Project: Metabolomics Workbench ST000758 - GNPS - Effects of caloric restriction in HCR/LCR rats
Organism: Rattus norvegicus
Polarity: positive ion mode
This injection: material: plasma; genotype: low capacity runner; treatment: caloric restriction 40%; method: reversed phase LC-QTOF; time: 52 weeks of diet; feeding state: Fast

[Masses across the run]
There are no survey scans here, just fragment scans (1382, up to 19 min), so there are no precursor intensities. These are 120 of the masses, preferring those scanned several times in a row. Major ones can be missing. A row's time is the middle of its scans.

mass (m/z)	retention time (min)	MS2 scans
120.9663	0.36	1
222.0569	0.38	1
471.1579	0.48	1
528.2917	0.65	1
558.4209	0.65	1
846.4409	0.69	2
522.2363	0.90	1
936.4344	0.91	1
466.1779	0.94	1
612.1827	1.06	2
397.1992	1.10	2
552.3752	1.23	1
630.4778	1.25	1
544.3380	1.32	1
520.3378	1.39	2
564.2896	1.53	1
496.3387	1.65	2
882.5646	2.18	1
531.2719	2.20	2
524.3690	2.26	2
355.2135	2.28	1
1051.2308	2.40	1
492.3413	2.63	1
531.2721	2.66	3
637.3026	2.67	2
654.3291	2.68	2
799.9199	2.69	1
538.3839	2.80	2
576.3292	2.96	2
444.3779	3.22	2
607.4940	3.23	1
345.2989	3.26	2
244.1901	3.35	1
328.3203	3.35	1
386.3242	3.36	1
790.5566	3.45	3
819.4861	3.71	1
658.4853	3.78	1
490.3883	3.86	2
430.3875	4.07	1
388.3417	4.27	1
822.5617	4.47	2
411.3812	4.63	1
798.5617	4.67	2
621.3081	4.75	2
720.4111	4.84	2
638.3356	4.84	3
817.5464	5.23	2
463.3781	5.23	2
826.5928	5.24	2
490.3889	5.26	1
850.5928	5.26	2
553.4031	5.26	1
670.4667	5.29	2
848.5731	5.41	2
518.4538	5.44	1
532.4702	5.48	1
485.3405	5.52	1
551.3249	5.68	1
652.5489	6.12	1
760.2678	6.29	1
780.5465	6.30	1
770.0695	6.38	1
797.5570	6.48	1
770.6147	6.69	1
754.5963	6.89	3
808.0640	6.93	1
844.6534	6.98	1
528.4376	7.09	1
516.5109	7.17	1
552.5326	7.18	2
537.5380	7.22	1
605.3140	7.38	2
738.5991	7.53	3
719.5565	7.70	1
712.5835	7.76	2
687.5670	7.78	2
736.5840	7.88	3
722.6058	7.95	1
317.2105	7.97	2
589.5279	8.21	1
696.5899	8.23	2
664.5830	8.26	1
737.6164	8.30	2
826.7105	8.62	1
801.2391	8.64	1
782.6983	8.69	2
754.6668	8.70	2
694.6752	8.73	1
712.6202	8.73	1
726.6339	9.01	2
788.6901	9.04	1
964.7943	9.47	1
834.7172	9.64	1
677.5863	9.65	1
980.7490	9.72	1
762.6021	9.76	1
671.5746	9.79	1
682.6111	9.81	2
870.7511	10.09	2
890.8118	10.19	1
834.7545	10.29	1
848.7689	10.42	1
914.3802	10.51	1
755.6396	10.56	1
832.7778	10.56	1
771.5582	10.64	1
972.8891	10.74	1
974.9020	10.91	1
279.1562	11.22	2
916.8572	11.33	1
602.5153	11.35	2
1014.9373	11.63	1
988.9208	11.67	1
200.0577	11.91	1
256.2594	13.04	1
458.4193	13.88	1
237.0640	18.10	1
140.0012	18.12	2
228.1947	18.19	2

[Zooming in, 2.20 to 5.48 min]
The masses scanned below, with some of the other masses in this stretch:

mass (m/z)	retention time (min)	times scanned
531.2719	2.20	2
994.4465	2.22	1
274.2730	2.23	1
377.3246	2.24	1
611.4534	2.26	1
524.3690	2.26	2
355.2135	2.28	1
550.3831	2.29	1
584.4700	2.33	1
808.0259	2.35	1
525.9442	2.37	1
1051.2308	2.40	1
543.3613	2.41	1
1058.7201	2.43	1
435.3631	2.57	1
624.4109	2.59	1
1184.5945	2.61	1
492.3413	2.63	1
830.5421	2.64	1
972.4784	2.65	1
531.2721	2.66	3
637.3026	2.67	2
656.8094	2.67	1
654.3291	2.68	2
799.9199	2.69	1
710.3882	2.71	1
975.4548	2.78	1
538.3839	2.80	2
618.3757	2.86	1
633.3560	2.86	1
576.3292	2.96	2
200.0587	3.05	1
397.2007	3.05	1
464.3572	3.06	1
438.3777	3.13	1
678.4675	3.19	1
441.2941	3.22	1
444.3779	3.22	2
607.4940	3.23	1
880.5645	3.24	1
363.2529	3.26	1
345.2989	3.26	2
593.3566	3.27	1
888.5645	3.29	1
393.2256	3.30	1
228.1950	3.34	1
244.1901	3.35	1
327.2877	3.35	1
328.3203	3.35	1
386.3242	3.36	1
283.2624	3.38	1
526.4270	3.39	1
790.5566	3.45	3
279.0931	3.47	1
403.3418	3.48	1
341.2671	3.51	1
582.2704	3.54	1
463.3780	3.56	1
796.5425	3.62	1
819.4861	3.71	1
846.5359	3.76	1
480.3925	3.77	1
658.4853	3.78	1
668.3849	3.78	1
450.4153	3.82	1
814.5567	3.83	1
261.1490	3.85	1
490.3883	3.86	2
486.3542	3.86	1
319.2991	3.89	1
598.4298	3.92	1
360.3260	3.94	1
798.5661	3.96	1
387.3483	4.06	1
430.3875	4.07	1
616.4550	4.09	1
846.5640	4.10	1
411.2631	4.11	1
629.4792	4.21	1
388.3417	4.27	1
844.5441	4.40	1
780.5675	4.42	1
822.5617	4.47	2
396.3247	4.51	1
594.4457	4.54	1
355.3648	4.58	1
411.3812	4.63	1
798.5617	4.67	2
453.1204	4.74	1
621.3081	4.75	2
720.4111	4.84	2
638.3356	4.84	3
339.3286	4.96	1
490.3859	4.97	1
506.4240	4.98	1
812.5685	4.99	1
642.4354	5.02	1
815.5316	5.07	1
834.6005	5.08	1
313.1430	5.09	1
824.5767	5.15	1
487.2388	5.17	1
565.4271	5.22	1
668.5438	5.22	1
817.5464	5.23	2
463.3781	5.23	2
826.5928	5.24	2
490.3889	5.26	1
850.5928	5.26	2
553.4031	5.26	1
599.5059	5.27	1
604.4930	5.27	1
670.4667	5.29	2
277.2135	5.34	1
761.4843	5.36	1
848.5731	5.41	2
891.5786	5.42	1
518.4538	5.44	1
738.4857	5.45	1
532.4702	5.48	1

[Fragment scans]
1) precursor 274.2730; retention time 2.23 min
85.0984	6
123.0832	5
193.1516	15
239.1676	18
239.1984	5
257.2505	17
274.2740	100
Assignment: Ion formula C16H36NO2+; adduct and structure open.

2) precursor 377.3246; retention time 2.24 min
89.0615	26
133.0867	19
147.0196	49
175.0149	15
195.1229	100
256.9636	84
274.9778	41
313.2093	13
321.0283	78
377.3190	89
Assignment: [M+H]+ of C21H44O5; a weak lead is 2-[2-[2-(2-tridecoxyethoxy)ethoxy]ethoxy]ethanol, CCCCCCCCCCCCCOCCOCCOCCOCCO or something close to it.

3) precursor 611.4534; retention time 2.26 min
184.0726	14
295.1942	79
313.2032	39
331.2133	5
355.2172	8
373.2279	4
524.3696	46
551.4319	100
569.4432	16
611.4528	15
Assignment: Losses from the precursor: C2H2O to 569.4432, C2H4O2 to 551.4319. No confident formula. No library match.

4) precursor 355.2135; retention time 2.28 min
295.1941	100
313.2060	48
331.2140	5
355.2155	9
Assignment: Losses from the precursor: C2H2O to 313.2060, C2H4O2 to 295.1941. No confident formula. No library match.

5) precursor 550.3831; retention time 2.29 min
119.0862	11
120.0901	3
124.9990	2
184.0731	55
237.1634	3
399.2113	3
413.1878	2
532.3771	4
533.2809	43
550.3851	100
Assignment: Probably LPC 20:1, C28H56NO7P, as [M+H]+. (p = 0.76).
Assigned peaks:
119.0862 C9H11+
184.0731 C5H15NO4P+
532.3771 C28H55NO6P+ loss of H2O
550.3851 precursor

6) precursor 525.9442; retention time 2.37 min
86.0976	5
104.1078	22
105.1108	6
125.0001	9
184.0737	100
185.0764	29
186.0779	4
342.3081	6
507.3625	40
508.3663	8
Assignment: Fragments with one fitting formula: 104.1078 C5H14NO+, 86.0976 C5H12N+. Possible markers: 104.1078 (choline). No confident formula. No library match.

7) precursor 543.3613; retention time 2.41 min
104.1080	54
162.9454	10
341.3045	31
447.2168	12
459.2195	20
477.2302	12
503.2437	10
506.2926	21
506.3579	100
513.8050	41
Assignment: Fragments with one fitting formula: 104.1080 C5H14NO+. Possible markers: 104.1080 (choline). No confident formula. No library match.

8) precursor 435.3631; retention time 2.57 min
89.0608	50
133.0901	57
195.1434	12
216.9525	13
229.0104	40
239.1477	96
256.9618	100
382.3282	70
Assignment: Ion formula C24H51O6+; adduct and structure open. A better scan would help confirm this.

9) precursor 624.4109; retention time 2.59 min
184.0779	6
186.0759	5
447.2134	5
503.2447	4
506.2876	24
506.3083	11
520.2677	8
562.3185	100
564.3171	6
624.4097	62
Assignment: Tentative composition C31H61NO9P+. The selected precursor is its M+2 isotope peak.

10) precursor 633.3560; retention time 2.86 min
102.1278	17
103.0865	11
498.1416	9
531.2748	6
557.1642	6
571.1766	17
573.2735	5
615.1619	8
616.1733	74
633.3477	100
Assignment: Fragments with one fitting formula: 103.0865 C4H11N2O+, 102.1278 C6H16N+. No confident formula. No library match.

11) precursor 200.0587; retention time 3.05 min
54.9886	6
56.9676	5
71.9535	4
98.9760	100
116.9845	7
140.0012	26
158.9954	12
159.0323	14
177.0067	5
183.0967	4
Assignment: Reads as calcium adduct ion (CaC7H14NO3+). (p = 0.58)

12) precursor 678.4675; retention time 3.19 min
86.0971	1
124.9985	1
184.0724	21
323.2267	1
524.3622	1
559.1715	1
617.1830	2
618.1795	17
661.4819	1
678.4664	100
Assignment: Tentatively the lipid PC 27:1;O (C35H68NO9P, [M+H]+). (p = 0.67).
Assigned peaks:
184.0724 C5H15NO4P+
678.4664 precursor

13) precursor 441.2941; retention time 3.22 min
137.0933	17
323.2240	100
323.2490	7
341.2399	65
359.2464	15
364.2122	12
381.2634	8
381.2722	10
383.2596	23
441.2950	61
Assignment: Tentative composition C26H42NaO4+. This ion alone may not settle the call.

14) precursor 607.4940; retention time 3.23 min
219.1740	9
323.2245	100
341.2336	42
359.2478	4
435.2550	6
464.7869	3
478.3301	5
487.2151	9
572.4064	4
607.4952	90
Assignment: Candidate ion formulas, none certain: C37H67O6+ 0.17. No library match.

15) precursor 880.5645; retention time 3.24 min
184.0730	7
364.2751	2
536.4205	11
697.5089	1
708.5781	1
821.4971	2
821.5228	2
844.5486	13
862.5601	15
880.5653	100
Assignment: Losses from the precursor: H2O to 862.5601, 2 H2O to 844.5486, C3H9N to 821.4971. No confident formula. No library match.

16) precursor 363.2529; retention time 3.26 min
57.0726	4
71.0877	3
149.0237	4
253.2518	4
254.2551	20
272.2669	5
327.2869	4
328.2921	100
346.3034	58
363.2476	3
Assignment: Tentative composition C22H35O4+. Some main peaks are unassigned, so the spectrum may be mixed.

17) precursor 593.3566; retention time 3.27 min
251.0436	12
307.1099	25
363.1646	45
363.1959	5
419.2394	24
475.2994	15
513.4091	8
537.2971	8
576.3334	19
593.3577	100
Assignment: Losses from the precursor: NH3 to 576.3334, C4H8 to 537.2971. No confident formula. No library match.

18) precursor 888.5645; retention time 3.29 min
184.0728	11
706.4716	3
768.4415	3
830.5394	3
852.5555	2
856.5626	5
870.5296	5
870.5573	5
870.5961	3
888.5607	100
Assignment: Losses from the precursor: H2O to 870.5573. No confident formula. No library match.

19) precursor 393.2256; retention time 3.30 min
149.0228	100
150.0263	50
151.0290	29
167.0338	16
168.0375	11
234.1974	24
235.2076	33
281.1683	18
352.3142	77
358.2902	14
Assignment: Tentative composition C22H33O6+.

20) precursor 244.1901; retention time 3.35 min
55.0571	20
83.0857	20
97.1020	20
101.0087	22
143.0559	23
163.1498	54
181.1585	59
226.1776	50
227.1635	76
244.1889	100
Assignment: Losses from the precursor: NH3 to 227.1635. Candidate ion formulas, none certain: C13H26NO3+ 0.95. If right, neutral C13H25NO3, [M+H]+. If C13H26NO3+: peaks explained: 227.1635 C13H23O3+, 181.1585 C12H21O+, 163.1498 C12H19+, 97.1020 C7H13+, 83.0857 C6H11+. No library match.

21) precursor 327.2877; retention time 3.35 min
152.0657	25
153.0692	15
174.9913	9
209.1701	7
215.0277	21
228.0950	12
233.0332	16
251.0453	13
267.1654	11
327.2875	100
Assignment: Tentative composition C20H39O3+. A better scan would help confirm this.

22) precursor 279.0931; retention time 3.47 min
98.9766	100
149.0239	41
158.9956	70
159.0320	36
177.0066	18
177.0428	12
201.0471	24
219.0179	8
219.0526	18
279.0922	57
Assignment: Ion formula C18H16OP+; adduct and structure open. Some main peaks are unassigned, so the spectrum may be mixed.

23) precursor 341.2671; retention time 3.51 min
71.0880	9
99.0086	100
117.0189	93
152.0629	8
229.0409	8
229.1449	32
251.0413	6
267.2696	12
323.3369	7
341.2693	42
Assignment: [M+H]+ of C20H36O4, probably Bis(2-ethylhexyl), CCCCC(CC)COC(=O)C=CC(=O)OCC(CC)CCCC. (p = 0.77).
Assigned peaks:
99.0086 C4H3O3+
117.0189 C4H5O4+
229.1449 C12H21O4+ from *OC(=O)C=CC(=O)OCC(CC)CCCC
267.2696 C18H35O+ loss of C2H2O3
341.2693 precursor
Chance of each structure for C20H36O4 [M+H]+:
Bis(2-ethylhexyl), CCCCC(CC)COC(=O)C=CC(=O)OCC(CC)CCCC: 77%
none of these: 23%

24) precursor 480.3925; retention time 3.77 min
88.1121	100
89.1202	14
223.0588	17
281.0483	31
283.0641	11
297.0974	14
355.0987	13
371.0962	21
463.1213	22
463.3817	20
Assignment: Fragments with one fitting formula: 88.1121 C5H14N+. No confident formula. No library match.

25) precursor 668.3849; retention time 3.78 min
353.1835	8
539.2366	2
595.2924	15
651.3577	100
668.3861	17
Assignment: Candidate ion formulas, none certain: C31H58NO14+ 0.43. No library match.

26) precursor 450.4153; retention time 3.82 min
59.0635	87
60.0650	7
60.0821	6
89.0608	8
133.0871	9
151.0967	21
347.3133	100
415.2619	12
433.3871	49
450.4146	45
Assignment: Fragments with one fitting formula: 89.0608 C4H9O2+, 60.0821 C3H10N+. No confident formula. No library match.

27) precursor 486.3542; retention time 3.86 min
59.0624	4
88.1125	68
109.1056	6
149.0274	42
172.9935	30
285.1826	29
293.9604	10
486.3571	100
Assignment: Tentative composition C28H49NNaO4+. This ion alone may not settle the call. (p = 0.52).
Assigned peaks:
88.1125 C5H14N+
285.1826 C17H26NaO2+
486.3571 precursor

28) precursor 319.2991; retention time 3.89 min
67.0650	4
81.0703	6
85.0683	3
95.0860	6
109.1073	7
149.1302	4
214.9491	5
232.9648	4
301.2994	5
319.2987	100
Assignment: Tentative composition C22H39O+. A better scan would help confirm this.

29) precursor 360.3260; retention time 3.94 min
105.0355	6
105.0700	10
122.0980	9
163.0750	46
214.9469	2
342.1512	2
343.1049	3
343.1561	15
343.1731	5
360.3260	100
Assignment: Ion formula C24H42NO+; adduct and structure open.

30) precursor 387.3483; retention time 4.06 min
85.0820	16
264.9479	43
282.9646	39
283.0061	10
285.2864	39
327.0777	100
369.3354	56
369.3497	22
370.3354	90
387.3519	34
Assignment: Tentative composition C23H47O4+. A better scan would help confirm this.

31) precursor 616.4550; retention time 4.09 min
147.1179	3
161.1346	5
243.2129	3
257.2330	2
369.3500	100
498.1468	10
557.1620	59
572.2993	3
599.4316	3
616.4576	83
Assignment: Tentative composition C37H62NO6+. This ion alone may not settle the call. (p = 0.73).
Assigned peaks:
369.3500 C27H45+
616.4576 precursor

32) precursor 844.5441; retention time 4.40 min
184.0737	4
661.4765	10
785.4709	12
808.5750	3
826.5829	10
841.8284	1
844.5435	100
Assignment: Probably PC 38:6;O, C46H80NO9P, as [M+Na]+. A better scan would help confirm this. (p = 0.74).
Assigned peaks:
785.4709 C43H71NaO9P+ loss of C3H9N
844.5435 precursor

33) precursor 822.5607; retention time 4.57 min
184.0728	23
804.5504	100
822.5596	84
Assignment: Appears at about the same time as scan 32, and together they fit one molecule, C46H80NO9P, as [M+Na]+ there and [M+H]+ here. Probably PC 38:6;O, C46H80NO9P, as [M+H]+. (p = 0.80).
Assigned peaks:
184.0728 C5H15NO4P+
804.5504 C46H79NO8P+ loss of H2O
822.5596 precursor

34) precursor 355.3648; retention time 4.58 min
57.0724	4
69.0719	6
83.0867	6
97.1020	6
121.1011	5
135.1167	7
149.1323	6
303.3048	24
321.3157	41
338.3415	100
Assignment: Tentative composition C22H47N2O+. (p = 0.81).
Assigned peaks:
83.0867 C6H11+
97.1020 C7H13+
121.1011 C9H13+
135.1167 C10H15+
149.1323 C11H17+
338.3415 C22H44NO+ loss of NH3

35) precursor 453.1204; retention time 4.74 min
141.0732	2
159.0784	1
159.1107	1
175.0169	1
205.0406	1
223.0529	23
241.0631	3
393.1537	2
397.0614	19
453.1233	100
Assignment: Losses from the precursor: C4H8 to 397.0614. Candidate ion formulas, none certain: C22H21N4O5S+ 0.13. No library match.

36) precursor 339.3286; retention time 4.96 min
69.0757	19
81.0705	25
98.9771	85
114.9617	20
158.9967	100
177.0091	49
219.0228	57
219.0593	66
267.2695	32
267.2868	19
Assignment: Fragments with one fitting formula: 81.0705 C6H9+. No confident formula. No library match.

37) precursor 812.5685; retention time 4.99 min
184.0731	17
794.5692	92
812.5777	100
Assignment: Tentative composition C45H83NO9P+.
Assigned peaks:
184.0731 C5H15NO4P+
794.5692 C45H81NO8P+ loss of H2O
812.5777 precursor

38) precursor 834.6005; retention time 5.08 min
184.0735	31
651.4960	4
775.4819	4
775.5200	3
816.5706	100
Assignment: Probably PC 40:6, C48H84NO8P, as [M+H]+. (p = 0.81).
Assigned peaks:
184.0735 C5H15NO4P+

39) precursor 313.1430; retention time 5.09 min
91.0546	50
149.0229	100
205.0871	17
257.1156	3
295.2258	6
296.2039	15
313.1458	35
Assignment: Likely Benzyl butyl phthalate, CCCCOC(=O)c1ccccc1C(=O)OCc1ccccc1 or a close isomer (C19H20O4, [M+H]+). (p = 0.80).
Assigned peaks:
91.0546 C7H7+
149.0229 C8H5O3+ loss of C11H16O
205.0871 C12H13O3+ loss of C7H8O
313.1458 precursor
Chance of each structure for C19H20O4 [M+H]+:
Benzyl butyl phthalate, CCCCOC(=O)c1ccccc1C(=O)OCc1ccccc1: 44%
none of these: 56%

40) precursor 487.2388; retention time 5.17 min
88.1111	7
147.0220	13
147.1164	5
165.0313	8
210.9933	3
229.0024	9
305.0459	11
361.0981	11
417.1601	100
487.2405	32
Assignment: Likely formula C24H40O6P2 ([M+H]+, ion C24H41O6P2+). (p = 0.77).
Assigned peaks:
147.1164 C11H15+
229.0024 C5H11O6P2+
361.0981 C15H23O6P2+ loss of C9H18
417.1601 C19H31O6P2+ loss of C5H10
487.2405 precursor
Chance of each structure for C24H40O6P2 [M+H]+:
CC(C)(C)COP1OCC2(CO1)COP(Oc1ccc(C(C)(C)C)cc1C(C)(C)C)OC2 (in silico): 20%
none of these: 80%

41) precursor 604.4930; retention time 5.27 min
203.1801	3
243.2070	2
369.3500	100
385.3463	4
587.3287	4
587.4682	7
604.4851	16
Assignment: Tentative composition C37H66NO5+. A better scan would help confirm this. (p = 0.75).
Assigned peaks:
369.3500 C27H45+
587.4682 C37H63O5+ loss of NH3

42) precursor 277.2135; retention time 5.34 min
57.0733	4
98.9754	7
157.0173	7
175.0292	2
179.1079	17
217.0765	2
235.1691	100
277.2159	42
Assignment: Losses from the precursor: C3H6 to 235.1691. Candidate ion formulas, none certain: C18H29O2+ 0.40. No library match.

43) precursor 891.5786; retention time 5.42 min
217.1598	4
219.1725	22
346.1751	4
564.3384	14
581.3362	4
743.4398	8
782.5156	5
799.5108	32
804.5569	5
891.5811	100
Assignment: Tentative composition C46H85NO13P+. The selected precursor is its M+1 isotope peak. (p = 0.72)

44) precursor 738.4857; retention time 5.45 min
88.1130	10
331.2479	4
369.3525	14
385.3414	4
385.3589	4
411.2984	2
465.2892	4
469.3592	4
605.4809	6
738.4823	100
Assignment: Fragments with one fitting formula: 88.1130 C5H14N+. No confident formula. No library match.

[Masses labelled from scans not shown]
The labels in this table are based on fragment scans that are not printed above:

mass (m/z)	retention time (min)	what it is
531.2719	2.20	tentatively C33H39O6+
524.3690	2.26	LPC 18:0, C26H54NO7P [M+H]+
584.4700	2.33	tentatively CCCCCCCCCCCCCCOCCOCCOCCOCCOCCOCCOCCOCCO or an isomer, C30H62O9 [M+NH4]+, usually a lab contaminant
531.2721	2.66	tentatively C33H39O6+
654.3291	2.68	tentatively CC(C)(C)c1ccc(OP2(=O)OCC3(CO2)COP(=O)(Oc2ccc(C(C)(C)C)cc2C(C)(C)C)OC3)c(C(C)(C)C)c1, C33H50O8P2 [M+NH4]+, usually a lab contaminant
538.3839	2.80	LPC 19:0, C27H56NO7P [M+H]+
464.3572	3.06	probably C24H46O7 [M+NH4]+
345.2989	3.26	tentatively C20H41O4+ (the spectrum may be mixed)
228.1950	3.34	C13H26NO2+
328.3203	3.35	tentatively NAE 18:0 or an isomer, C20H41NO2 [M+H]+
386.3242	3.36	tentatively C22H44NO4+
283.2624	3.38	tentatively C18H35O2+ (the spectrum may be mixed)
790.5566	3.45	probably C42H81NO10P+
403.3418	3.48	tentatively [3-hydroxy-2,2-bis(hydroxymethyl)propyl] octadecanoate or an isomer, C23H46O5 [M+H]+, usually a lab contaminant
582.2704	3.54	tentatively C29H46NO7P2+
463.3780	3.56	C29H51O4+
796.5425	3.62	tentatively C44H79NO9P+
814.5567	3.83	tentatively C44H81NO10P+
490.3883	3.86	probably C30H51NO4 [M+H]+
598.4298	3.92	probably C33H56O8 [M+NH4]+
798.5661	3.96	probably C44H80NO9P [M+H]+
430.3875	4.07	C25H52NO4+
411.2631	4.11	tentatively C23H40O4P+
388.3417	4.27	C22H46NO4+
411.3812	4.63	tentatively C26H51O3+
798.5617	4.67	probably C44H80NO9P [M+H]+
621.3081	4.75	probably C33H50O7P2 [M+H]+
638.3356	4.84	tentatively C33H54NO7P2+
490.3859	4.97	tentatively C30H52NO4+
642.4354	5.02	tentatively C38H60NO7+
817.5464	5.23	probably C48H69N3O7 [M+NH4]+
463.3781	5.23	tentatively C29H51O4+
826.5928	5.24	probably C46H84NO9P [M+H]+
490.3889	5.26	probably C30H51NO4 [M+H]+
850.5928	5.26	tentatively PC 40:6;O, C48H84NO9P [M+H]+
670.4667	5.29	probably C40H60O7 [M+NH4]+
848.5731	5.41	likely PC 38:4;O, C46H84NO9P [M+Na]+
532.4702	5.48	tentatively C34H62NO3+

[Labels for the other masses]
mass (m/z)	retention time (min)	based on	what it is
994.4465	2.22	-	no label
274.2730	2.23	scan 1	probably C16H36NO2+
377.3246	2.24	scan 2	tentatively 2-[2-[2-(2-tridecoxyethoxy)ethoxy]ethoxy]ethanol or an isomer, C21H44O5 [M+H]+, usually a lab contaminant
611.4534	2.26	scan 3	no label
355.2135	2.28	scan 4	no label
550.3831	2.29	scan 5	likely LPC 20:1, C28H56NO7P [M+H]+
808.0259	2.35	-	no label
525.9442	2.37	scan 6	no label
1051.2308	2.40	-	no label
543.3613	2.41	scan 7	no label
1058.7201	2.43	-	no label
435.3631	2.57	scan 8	probably C24H51O6+
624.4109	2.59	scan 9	perhaps an isotope peak of C31H61NO9P+
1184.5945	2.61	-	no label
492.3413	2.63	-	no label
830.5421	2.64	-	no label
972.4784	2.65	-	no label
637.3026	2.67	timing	probably [M+H]+ of the molecule that gives 654.3291 (C33H50O8P2), usually a lab contaminant
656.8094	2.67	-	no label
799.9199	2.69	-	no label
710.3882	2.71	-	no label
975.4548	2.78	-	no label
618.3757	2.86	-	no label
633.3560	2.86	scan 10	no label
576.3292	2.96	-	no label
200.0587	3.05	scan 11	probably a calcium adduct ion
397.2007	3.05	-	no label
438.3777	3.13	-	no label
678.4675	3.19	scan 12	tentatively PC 27:1;O, C35H68NO9P [M+H]+
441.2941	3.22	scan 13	tentatively C26H42NaO4+
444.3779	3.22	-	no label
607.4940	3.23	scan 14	no label
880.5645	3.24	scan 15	no label
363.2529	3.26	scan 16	tentatively C22H35O4+ (the spectrum may be mixed)
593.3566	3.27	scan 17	no label
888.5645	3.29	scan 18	no label
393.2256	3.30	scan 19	tentatively C22H33O6+
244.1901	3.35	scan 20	no label
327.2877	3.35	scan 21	tentatively C20H39O3+
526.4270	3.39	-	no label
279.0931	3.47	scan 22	probably C18H16OP+ (the spectrum may be mixed)
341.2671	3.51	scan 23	likely Bis(2-ethylhexyl), C20H36O4 [M+H]+, usually a lab contaminant
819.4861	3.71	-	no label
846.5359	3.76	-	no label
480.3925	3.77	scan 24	no label
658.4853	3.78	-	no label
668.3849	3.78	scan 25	no label
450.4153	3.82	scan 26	no label
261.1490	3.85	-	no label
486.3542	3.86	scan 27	tentatively C28H49NNaO4+
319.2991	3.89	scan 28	tentatively C22H39O+
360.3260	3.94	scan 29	probably C24H42NO+
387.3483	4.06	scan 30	tentatively C23H47O4+
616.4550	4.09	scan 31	tentatively C37H62NO6+
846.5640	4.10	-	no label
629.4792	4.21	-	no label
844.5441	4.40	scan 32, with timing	probably [M+Na]+ of the molecule that gives 822.5617 (likely PC 38:6;O)
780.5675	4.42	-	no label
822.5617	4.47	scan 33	likely PC 38:6;O, C46H80NO9P [M+H]+
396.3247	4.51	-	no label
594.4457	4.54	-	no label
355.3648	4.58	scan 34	tentatively C22H47N2O+
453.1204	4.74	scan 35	no label
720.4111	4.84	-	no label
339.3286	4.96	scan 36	no label
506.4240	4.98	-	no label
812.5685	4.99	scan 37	tentatively C45H83NO9P+
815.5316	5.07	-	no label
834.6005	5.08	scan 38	likely PC 40:6, C48H84NO8P [M+H]+
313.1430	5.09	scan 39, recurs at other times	likely Benzyl butyl phthalate or an isomer, C19H20O4 [M+H]+, usually a lab contaminant (perhaps background, or a peak's tail)
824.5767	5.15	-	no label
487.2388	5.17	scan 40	probably C24H40O6P2 [M+H]+
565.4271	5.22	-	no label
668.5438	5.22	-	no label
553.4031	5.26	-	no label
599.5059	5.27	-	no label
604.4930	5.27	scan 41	tentatively C37H66NO5+
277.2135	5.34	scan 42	no label
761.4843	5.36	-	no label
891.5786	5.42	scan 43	perhaps an isotope peak of C46H85NO13P+
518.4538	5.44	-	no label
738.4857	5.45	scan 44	no label

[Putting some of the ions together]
- At 2.68 min, 2 masses probably come from one molecule, tentatively CC(C)(C)c1ccc(OP2(=O)OCC3(CO2)COP(=O)(Oc2ccc(C(C)(C)C)cc2C(C)(C)C)OC3)c(C(C)(C)C)c1 (C33H50O8P2), usually a lab contaminant: 654.3291 [M+NH4]+ and 637.3026 [M+H]+.
- At 4.47 min, 2 masses probably come from one molecule, likely PC 38:6;O (C46H80NO9P): 822.5617 [M+H]+ and 844.5441 [M+Na]+.